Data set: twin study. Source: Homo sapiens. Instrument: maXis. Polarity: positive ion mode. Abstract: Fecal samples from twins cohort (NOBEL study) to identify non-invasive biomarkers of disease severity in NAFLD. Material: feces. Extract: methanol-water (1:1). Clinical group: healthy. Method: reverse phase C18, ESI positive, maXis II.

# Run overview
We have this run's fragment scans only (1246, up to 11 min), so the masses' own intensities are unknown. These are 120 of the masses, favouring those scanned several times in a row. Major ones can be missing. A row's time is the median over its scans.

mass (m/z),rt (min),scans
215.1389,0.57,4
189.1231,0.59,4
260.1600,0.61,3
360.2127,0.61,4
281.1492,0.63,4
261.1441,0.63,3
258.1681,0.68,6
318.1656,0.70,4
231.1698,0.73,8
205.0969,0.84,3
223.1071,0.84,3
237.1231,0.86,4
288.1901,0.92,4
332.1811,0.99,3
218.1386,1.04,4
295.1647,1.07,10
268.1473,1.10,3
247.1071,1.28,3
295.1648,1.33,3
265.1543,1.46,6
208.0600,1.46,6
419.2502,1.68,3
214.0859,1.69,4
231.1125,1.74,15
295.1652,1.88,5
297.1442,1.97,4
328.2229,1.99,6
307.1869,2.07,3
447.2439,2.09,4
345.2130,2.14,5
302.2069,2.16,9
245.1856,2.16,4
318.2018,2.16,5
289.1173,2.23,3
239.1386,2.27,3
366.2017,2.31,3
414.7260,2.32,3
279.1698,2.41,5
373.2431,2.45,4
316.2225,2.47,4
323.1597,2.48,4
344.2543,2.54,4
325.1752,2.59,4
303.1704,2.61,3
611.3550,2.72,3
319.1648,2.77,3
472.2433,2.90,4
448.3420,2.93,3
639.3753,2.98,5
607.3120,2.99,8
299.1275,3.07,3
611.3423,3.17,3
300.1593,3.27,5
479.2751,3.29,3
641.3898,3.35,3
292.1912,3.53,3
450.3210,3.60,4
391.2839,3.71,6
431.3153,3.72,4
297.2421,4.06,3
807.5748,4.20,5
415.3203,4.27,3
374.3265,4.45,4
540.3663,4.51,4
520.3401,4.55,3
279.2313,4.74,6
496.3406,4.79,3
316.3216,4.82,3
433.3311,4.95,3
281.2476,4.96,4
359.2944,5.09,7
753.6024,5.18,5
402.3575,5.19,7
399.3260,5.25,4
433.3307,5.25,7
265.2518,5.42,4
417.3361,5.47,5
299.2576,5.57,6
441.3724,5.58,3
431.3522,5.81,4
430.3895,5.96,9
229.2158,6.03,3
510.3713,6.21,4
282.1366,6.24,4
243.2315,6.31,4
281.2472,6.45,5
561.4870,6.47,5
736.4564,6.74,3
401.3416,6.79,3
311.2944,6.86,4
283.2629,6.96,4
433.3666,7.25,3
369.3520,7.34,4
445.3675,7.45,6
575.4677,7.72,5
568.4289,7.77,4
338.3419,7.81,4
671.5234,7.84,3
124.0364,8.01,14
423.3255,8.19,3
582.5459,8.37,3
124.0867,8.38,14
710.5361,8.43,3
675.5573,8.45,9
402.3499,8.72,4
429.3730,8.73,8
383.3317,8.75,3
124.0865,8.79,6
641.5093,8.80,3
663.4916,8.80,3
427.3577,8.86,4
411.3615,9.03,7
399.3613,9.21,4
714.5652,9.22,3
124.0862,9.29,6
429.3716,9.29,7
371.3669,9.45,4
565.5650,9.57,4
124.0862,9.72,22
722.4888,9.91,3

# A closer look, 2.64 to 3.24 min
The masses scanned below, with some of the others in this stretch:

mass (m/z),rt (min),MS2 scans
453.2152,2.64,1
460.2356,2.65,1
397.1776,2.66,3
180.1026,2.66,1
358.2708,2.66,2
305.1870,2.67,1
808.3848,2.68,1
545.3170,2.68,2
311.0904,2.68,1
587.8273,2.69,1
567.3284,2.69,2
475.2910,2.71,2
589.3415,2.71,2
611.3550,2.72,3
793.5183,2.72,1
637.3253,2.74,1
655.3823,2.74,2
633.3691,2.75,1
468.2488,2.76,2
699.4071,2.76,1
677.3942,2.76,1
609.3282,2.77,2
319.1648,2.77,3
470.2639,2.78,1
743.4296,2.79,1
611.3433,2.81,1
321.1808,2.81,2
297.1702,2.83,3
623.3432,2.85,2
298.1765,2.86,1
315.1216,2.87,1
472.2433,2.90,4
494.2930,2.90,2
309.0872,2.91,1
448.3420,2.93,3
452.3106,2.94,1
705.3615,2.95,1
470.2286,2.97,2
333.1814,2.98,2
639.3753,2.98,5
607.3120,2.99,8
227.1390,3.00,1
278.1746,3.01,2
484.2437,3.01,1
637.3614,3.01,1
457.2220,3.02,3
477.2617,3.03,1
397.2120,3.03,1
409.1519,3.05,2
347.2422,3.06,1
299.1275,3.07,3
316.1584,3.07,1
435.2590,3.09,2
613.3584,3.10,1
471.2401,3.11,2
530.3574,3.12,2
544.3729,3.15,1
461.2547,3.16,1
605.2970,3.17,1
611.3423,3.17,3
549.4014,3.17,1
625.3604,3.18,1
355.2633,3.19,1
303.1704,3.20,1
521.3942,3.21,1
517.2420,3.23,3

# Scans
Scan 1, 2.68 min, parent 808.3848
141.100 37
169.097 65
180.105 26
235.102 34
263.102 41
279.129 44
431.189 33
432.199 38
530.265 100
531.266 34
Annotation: No confident match or formula.

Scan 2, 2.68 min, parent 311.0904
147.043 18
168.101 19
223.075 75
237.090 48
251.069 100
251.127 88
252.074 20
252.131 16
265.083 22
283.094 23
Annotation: Assigned ions: 251.069 C16H11O3+, 223.075 C15H11O2+. Composition C18H15O5+; not identified further. (p = 0.98)

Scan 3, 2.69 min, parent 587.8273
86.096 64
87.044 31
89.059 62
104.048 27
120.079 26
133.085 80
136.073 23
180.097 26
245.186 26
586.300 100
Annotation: By mass alone: 89.059 C4H9O2+, 87.044 C4H7O2+, 86.096 C5H12N+. Often a marker: 89.059 (polyethylene glycol unit), 86.096 (leucine or isoleucine immonium); isomers are possible.

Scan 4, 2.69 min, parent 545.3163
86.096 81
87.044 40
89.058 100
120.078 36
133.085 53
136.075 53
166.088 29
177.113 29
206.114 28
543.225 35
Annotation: By mass alone: 89.058 C4H9O2+, 87.044 C4H7O2+, 86.096 C5H12N+. Often a marker: 89.058 (polyethylene glycol unit), 86.096 (leucine or isoleucine immonium); isomers are possible.

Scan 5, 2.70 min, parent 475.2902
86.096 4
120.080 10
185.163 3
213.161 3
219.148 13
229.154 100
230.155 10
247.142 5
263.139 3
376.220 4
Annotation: Fragment formulas: 247.142 C14H19N2O2+, 229.154 C11H21N2O3+, 219.148 C13H19N2O+, 120.080 C8H10N+. C25H39N4O5+; most likely C25H38N4O5 as [M+H]+. No structure assigned. (p = 0.98).
Chance of each structure for C25H38N4O5 [M+H]+: CCC(C)C(NC(=O)C1CCCN1C(=O)C(Cc1ccccc1)NC(=O)C(N)C(C)C)C(=O)O (in silico): 0.12; CC(C)CC(NC(=O)C1CCCN1C(=O)C(Cc1ccccc1)NC(=O)C(N)C(C)C)C(=O)O (in silico): 0.05; not listed: 0.83

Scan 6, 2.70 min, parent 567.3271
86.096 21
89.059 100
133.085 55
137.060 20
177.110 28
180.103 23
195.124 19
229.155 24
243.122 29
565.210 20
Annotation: By mass alone: 89.059 C4H9O2+, 86.096 C5H12N+. Often a marker: 89.059 (polyethylene glycol unit), 86.096 (leucine or isoleucine immonium); isomers are possible.

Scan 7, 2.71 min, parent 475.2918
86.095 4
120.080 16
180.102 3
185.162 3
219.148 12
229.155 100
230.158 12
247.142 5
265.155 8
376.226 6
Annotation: Fragments: 265.155 C14H21N2O3+, 229.155 C11H21N2O3+, 219.148 C13H19N2O+, 120.080 C8H10N+. C25H39N4O5+; most likely C25H38N4O5 as [M+H]+. No structure assigned. (p = 0.96).
Chance of each structure for C25H38N4O5 [M+H]+: CCC(C)C(NC(=O)C1CCCN1C(=O)C(Cc1ccccc1)NC(=O)C(N)C(C)C)C(=O)O (in silico): 0.12; CC(C)CC(NC(=O)C1CCCN1C(=O)C(Cc1ccccc1)NC(=O)C(N)C(C)C)C(=O)O (in silico): 0.05; not listed: 0.83

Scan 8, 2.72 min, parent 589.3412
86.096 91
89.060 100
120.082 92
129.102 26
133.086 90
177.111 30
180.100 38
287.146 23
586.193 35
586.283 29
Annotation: By mass alone: 133.086 C6H13O3+, 129.102 C6H13N2O+, 89.060 C4H9O2+, 86.096 C5H12N+. Often a marker: 133.086 (polyethylene glycol unit), 89.060 (polyethylene glycol unit), 86.096 (leucine or isoleucine immonium); isomers are possible.

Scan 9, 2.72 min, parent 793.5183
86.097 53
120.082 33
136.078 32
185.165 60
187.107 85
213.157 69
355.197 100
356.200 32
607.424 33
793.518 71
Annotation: By mass alone: 120.082 C8H10N+, 86.097 C5H12N+. Often a marker: 120.082 (phenylalanine immonium), 86.097 (leucine or isoleucine immonium); isomers are possible.

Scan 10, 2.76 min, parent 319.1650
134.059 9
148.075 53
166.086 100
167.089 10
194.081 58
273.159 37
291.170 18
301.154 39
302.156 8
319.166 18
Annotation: Composition C17H23N2O4+; not identified further. (p = 1.00)

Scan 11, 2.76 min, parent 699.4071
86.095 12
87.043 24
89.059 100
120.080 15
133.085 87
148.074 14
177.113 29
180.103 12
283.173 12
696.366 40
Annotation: Tentatively Ala-Leu-Phe, CC(C)CC(NC(=O)C(C)N)C(=O)NC(Cc1ccccc1)C(=O)O or a related isomer (C18H27N3O4, [2M+H]+). Another ion of the same compound would help confirm this. (p = 0.50)

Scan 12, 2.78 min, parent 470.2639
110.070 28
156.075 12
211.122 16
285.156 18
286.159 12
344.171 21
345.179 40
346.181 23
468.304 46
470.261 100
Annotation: By mass alone: 110.070 C5H8N3+. Often a marker: 110.070 (histidine immonium); isomers are possible.

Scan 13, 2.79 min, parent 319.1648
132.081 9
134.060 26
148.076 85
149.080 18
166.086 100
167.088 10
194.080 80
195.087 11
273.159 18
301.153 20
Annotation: Assigned ions: 301.153 C17H21N2O3+, 273.159 C16H21N2O2+, 194.080 C10H12NO3+, 166.086 C9H12NO2+, 148.076 C9H10NO+, 134.060 C8H8NO+. Composition C17H23N2O4+; not identified further. (p = 0.99)

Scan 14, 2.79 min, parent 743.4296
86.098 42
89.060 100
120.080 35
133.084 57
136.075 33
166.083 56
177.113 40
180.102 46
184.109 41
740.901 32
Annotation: By mass alone: 120.080 C8H10N+, 89.060 C4H9O2+. Often a marker: 120.080 (phenylalanine immonium), 89.060 (polyethylene glycol unit); isomers are possible.

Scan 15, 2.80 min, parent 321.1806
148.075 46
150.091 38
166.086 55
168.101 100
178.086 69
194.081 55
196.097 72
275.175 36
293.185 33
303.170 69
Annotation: Fragment formulas: 196.097 C10H14NO3+, 178.086 C10H12NO2+, 168.101 C9H14NO2+. Composition C17H25N2O4+; not identified further. (p = 1.00)

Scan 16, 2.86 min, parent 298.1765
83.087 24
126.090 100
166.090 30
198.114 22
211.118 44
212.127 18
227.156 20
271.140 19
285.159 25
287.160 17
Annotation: Not annotated.

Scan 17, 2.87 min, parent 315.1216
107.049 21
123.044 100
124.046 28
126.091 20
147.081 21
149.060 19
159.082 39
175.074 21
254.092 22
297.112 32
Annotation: Fragment formulas: 297.112 C18H17O4+, 123.044 C7H7O2+. C18H19O5+; most likely C18H18O5 as [M+H]+. No structure assigned. (p = 0.78).
Chance of each structure for C18H18O5 [M+H]+: 6-Hydroxyenterolactone, O=C1OCC(Cc2cccc(O)c2)C1Cc1cc(O)ccc1O: 0.15; 6'-Hydroxyenterolactone, O=C1OCC(Cc2cc(O)ccc2O)C1Cc1cccc(O)c1: 0.07; 2-Hydroxyenterolactone, O=C1OCC(Cc2cccc(O)c2)C1Cc1cccc(O)c1O: 0.05; 4'-Hydroxyenterolactone, O=C1OCC(Cc2ccc(O)c(O)c2)C1Cc1cccc(O)c1: 0.05; 2'-Hydroxyenterolactone, O=C1OCC(Cc2cccc(O)c2O)C1Cc1cccc(O)c1: 0.04; not listed: 0.64

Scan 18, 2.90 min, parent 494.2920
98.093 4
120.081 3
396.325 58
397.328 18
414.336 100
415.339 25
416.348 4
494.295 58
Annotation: Fragments: 414.336 C27H44NO2+, 396.325 C27H42NO+. C27H44NO5S+; most likely C27H43NO5S as [M+H]+. No structure assigned. (p = 0.80)

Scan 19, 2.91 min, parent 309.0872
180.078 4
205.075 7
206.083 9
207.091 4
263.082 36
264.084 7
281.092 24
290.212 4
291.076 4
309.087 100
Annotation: Peaks explained: 291.076 C17H11N2O3+, 281.092 C16H13N2O3+, 263.082 C16H11N2O2+, 207.091 C14H11N2+, 205.075 C14H9N2+. [M+H]+ of C17H12N2O4; best candidate, uncertain: Flazin, O=C(O)c1cc2c([nH]c3ccccc32)c(-c2ccc(CO)o2)n1. (p = 0.50).
Chance of each structure for C17H12N2O4 [M+H]+: Flazin, O=C(O)c1cc2c([nH]c3ccccc32)c(-c2ccc(CO)o2)n1: 0.50; O=C1c2ncccc2-c2[nH]c(=O)c3cc(CO)c(CO)cc3c21: 0.03; not listed: 0.47

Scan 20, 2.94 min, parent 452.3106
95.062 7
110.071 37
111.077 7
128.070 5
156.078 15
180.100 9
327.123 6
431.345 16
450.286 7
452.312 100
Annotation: C24H42N3O5+; most likely C24H41N3O5 as [M+H]+. No structure assigned. This scan alone may not settle the call. (p = 0.89).
Chance of each structure for C24H41N3O5 [M+H]+: O=C(O)CCCCCCCCCCCCCCCCC(=O)NC(Cc1cnc[nH]1)C(=O)O (in silico): 0.11; O=C(CCCCCCCC1OC1CCCCCCCCO)NC(Cc1cnc[nH]1)C(=O)O (in silico): 0.04; not listed: 0.85

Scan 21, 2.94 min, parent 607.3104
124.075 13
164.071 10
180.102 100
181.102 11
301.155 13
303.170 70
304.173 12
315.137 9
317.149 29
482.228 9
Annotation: Assigned ions: 303.170 C17H23N2O3+, 180.102 C10H14NO2+. C33H43N4O7+; most likely C33H42N4O7 as [M+H]+. No structure assigned. (p = 0.85)

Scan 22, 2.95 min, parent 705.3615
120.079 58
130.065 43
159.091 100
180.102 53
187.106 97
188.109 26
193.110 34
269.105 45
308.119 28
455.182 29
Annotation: By mass alone: 130.065 C9H8N+. Often a marker: 130.065 (indole methylene); isomers are possible.

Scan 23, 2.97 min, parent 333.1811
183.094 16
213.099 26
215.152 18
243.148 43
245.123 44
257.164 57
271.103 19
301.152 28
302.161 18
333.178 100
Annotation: Tentative composition C18H25N2O4+.

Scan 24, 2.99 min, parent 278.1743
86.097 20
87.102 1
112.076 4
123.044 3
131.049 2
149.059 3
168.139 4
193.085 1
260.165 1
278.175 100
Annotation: Assigned product ions: 168.139 C10H18NO+, 112.076 C6H10NO+, 86.097 C5H12N+. Likely O=C(CCCCc1ccc(O)c(O)c1)N1CCCCC1 (C16H23NO3, [M+H]+). (p = 0.78). Likely class: Piperidines.
Chance of each structure for C16H23NO3 [M+H]+: O=C(CCCCc1ccc(O)c(O)c1)N1CCCCC1: 0.78; not listed: 0.22

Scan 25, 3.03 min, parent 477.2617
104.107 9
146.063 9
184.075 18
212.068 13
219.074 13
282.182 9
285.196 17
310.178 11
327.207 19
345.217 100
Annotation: Mass differences fit C5H8O4 to 345.217. By mass alone: 104.107 C5H14NO+.

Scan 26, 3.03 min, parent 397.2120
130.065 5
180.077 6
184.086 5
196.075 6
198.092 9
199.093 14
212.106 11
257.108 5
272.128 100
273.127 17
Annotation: Fragments: 273.127 C20H17O+, 272.128 C16H18NO3+, 212.106 C14H14NO+. C23H29N2O4+; most likely C23H28N2O4 as [M+H]+. No structure assigned. (p = 0.71)

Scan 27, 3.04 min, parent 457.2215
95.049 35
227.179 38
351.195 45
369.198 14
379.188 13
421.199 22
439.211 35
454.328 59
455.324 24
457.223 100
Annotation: Tentative composition C26H33O7+. (p = 0.85)

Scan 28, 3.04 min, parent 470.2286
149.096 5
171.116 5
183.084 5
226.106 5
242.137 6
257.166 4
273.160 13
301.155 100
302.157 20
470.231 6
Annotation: Formula candidates: C25H32N3O6+ 0.13.

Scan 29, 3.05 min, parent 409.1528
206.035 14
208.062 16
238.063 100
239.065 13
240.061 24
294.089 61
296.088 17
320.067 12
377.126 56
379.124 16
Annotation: Peaks explained: 294.089 C15H17ClNO3+, 238.063 C12H13ClNO2+. [M+H]+ of amlodipine (C20H25ClN2O5); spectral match. c1(Cl)ccccc1C1C(C(=O)OC)=C(C)NC(COCCN)=C1C(=O)OCC Ambiguous: CCOC(=O)C1=C(COCCN)N=C(C)C(C(=O)OC)C1c1ccccc1Cl fits too.

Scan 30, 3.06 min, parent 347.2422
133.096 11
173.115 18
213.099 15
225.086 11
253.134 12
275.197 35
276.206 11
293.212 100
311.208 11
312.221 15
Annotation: C18H35O6+; most likely C18H34O6 as [M+H]+. No structure assigned. Some main peaks are unassigned, so the spectrum may be mixed.

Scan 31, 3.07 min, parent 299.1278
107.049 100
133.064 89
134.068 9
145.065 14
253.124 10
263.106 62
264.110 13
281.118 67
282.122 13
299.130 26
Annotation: Assigned product ions: 281.118 C18H17O3+, 263.106 C18H15O2+, 145.065 C10H9O+, 133.064 C9H9O+, 107.049 C7H7O+. Enterolactone, C18H18O4, [M+H]+, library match (level 2). SMILES O=C1OCC(Cc2cccc(O)c2)C1Cc1cccc(O)c1

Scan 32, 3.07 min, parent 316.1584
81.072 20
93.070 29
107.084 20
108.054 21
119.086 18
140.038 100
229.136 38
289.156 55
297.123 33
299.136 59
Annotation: By mass alone: 119.086 C9H11+, 93.070 C7H9+.

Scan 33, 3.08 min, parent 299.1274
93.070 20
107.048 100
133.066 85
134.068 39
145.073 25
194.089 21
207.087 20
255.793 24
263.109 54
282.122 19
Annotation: Likely Enterolactone, O=C1OCC(Cc2cccc(O)c2)C1Cc1cccc(O)c1 or a close isomer (C18H18O4, [M+H]+).

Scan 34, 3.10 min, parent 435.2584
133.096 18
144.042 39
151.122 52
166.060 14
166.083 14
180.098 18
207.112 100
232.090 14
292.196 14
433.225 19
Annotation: By mass alone: 133.096 C5H13N2O2+.

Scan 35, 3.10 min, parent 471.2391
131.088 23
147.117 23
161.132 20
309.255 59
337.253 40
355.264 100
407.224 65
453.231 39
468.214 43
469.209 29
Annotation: Composition C24H39O7S+; not identified further. This scan alone may not settle the call. (p = 0.94)

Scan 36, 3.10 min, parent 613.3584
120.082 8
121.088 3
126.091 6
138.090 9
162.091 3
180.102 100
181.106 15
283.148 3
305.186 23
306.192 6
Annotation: Fragment formulas: 305.186 C17H25N2O3+, 180.102 C10H14NO2+, 138.090 C8H12NO+, 126.091 C7H12NO+. Tentative composition C33H49N4O7+. (p = 0.70)

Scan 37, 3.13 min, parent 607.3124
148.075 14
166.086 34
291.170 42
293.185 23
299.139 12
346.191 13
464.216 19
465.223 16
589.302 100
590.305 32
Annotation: C33H43N4O7+; most likely C33H42N4O7 as [M+H]+. No structure assigned. (p = 0.96)

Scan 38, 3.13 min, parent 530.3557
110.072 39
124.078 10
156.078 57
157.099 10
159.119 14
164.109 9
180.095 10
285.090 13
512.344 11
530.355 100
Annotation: Tentatively His-CDCA, CC(CCC(=O)NC(Cc1cnc[nH]1)C(=O)O)C1CCC2C3C(O)CC4CC(O)CCC4(C)C3CCC12C or a related isomer (C30H47N3O5, [M+H]+). This scan alone may not settle the call. (p = 0.51)

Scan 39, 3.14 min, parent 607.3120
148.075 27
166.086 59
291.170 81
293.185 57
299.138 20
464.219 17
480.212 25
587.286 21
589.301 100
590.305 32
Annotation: Fragment formulas: 589.301 C33H41N4O6+, 480.212 C26H30N3O6+, 293.185 C16H25N2O3+, 291.170 C16H23N2O3+, 166.086 C9H12NO2+, 148.075 C9H10NO+. C33H43N4O7+; most likely C33H42N4O7 as [M+H]+. No structure assigned. (p = 0.97)

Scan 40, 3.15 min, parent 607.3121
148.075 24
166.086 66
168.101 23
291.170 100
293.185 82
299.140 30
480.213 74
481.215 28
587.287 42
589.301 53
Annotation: Fragments: 589.301 C33H41N4O6+, 299.140 C17H19N2O3+, 293.185 C16H25N2O3+, 291.170 C16H23N2O3+, 166.086 C9H12NO2+, 148.075 C9H10NO+. C33H43N4O7+; most likely C33H42N4O7 as [M+H]+. No structure assigned. (p = 0.96)

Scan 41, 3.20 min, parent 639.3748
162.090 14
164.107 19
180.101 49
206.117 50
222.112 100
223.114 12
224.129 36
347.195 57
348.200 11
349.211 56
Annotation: Assigned ions: 347.195 C19H27N2O4+, 222.112 C12H16NO3+. Tentative composition C35H51N4O7+. (p = 0.59)

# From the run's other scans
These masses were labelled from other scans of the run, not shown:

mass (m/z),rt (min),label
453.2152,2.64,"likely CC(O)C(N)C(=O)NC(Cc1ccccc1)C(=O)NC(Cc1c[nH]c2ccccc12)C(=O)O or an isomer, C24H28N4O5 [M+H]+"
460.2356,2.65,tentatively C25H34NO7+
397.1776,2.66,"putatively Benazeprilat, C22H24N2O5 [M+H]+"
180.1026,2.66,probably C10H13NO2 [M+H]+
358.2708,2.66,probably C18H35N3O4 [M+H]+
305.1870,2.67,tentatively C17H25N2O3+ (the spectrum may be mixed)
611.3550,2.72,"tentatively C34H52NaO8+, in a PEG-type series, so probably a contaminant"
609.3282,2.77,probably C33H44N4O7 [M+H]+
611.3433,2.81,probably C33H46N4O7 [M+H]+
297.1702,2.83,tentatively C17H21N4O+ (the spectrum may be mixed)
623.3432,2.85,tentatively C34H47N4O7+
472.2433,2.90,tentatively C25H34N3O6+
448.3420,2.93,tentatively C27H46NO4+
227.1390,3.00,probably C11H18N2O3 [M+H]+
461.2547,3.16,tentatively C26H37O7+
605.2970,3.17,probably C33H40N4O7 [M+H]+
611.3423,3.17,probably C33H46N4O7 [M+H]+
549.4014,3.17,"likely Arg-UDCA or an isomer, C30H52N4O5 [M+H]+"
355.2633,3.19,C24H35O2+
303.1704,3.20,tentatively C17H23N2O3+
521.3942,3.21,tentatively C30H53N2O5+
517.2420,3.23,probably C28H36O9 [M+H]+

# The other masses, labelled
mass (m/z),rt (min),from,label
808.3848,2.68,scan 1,unknown
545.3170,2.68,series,"probably a PEG-type polymer or detergent, in a series 44.026 Da apart in neutral mass"
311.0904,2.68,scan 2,C18H15O5+
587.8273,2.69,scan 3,unknown
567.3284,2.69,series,"probably a PEG-type polymer or detergent, in a series 44.026 Da apart in neutral mass"
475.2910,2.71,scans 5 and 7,probably C25H38N4O5 [M+H]+
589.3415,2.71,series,"probably a PEG-type polymer or detergent, in a series 44.026 Da apart in neutral mass"
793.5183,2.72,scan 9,unknown
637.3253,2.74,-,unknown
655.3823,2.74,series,"probably a PEG-type polymer or detergent, in a series 44.026 Da apart in neutral mass"
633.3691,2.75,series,"probably a PEG-type polymer or detergent, in a series 44.026 Da apart in neutral mass"
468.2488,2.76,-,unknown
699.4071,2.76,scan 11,"tentatively Ala-Leu-Phe or an isomer, C18H27N3O4 [2M+H]+"
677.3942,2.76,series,"probably a PEG-type polymer or detergent, in a series 44.026 Da apart in neutral mass"
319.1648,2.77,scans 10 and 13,C17H23N2O4+
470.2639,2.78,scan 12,unknown
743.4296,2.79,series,"probably a PEG-type polymer or detergent, in a series 44.026 Da apart in neutral mass"
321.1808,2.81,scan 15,C17H25N2O4+
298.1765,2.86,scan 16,unknown
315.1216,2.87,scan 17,probably C18H18O5 [M+H]+
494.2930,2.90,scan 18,probably C27H43NO5S [M+H]+
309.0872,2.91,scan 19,"tentatively Flazin, C17H12N2O4 [M+H]+"
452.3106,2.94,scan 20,probably C24H41N3O5 [M+H]+
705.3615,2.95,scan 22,unknown
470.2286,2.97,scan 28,unknown
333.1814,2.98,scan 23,tentatively C18H25N2O4+
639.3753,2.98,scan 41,tentatively C35H51N4O7+
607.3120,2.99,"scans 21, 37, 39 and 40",probably C33H42N4O7 [M+H]+
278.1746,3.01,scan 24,"likely O=C(CCCCc1ccc(O)c(O)c1)N1CCCCC1, C16H23NO3 [M+H]+"
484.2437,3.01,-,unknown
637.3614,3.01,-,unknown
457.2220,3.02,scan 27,tentatively C26H33O7+
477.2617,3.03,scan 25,unknown
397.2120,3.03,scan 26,probably C23H28N2O4 [M+H]+
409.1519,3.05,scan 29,"putatively amlodipine or an isomer, C20H25ClN2O5 [M+H]+"
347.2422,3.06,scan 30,probably C18H34O6 [M+H]+ (the spectrum may be mixed)
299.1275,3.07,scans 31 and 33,"putatively Enterolactone, C18H18O4 [M+H]+"
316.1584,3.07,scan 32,unknown
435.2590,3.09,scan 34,unknown
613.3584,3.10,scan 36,tentatively C33H49N4O7+
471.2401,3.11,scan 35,probably C24H39O7S+
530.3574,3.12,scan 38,"tentatively His-CDCA or an isomer, C30H47N3O5 [M+H]+"
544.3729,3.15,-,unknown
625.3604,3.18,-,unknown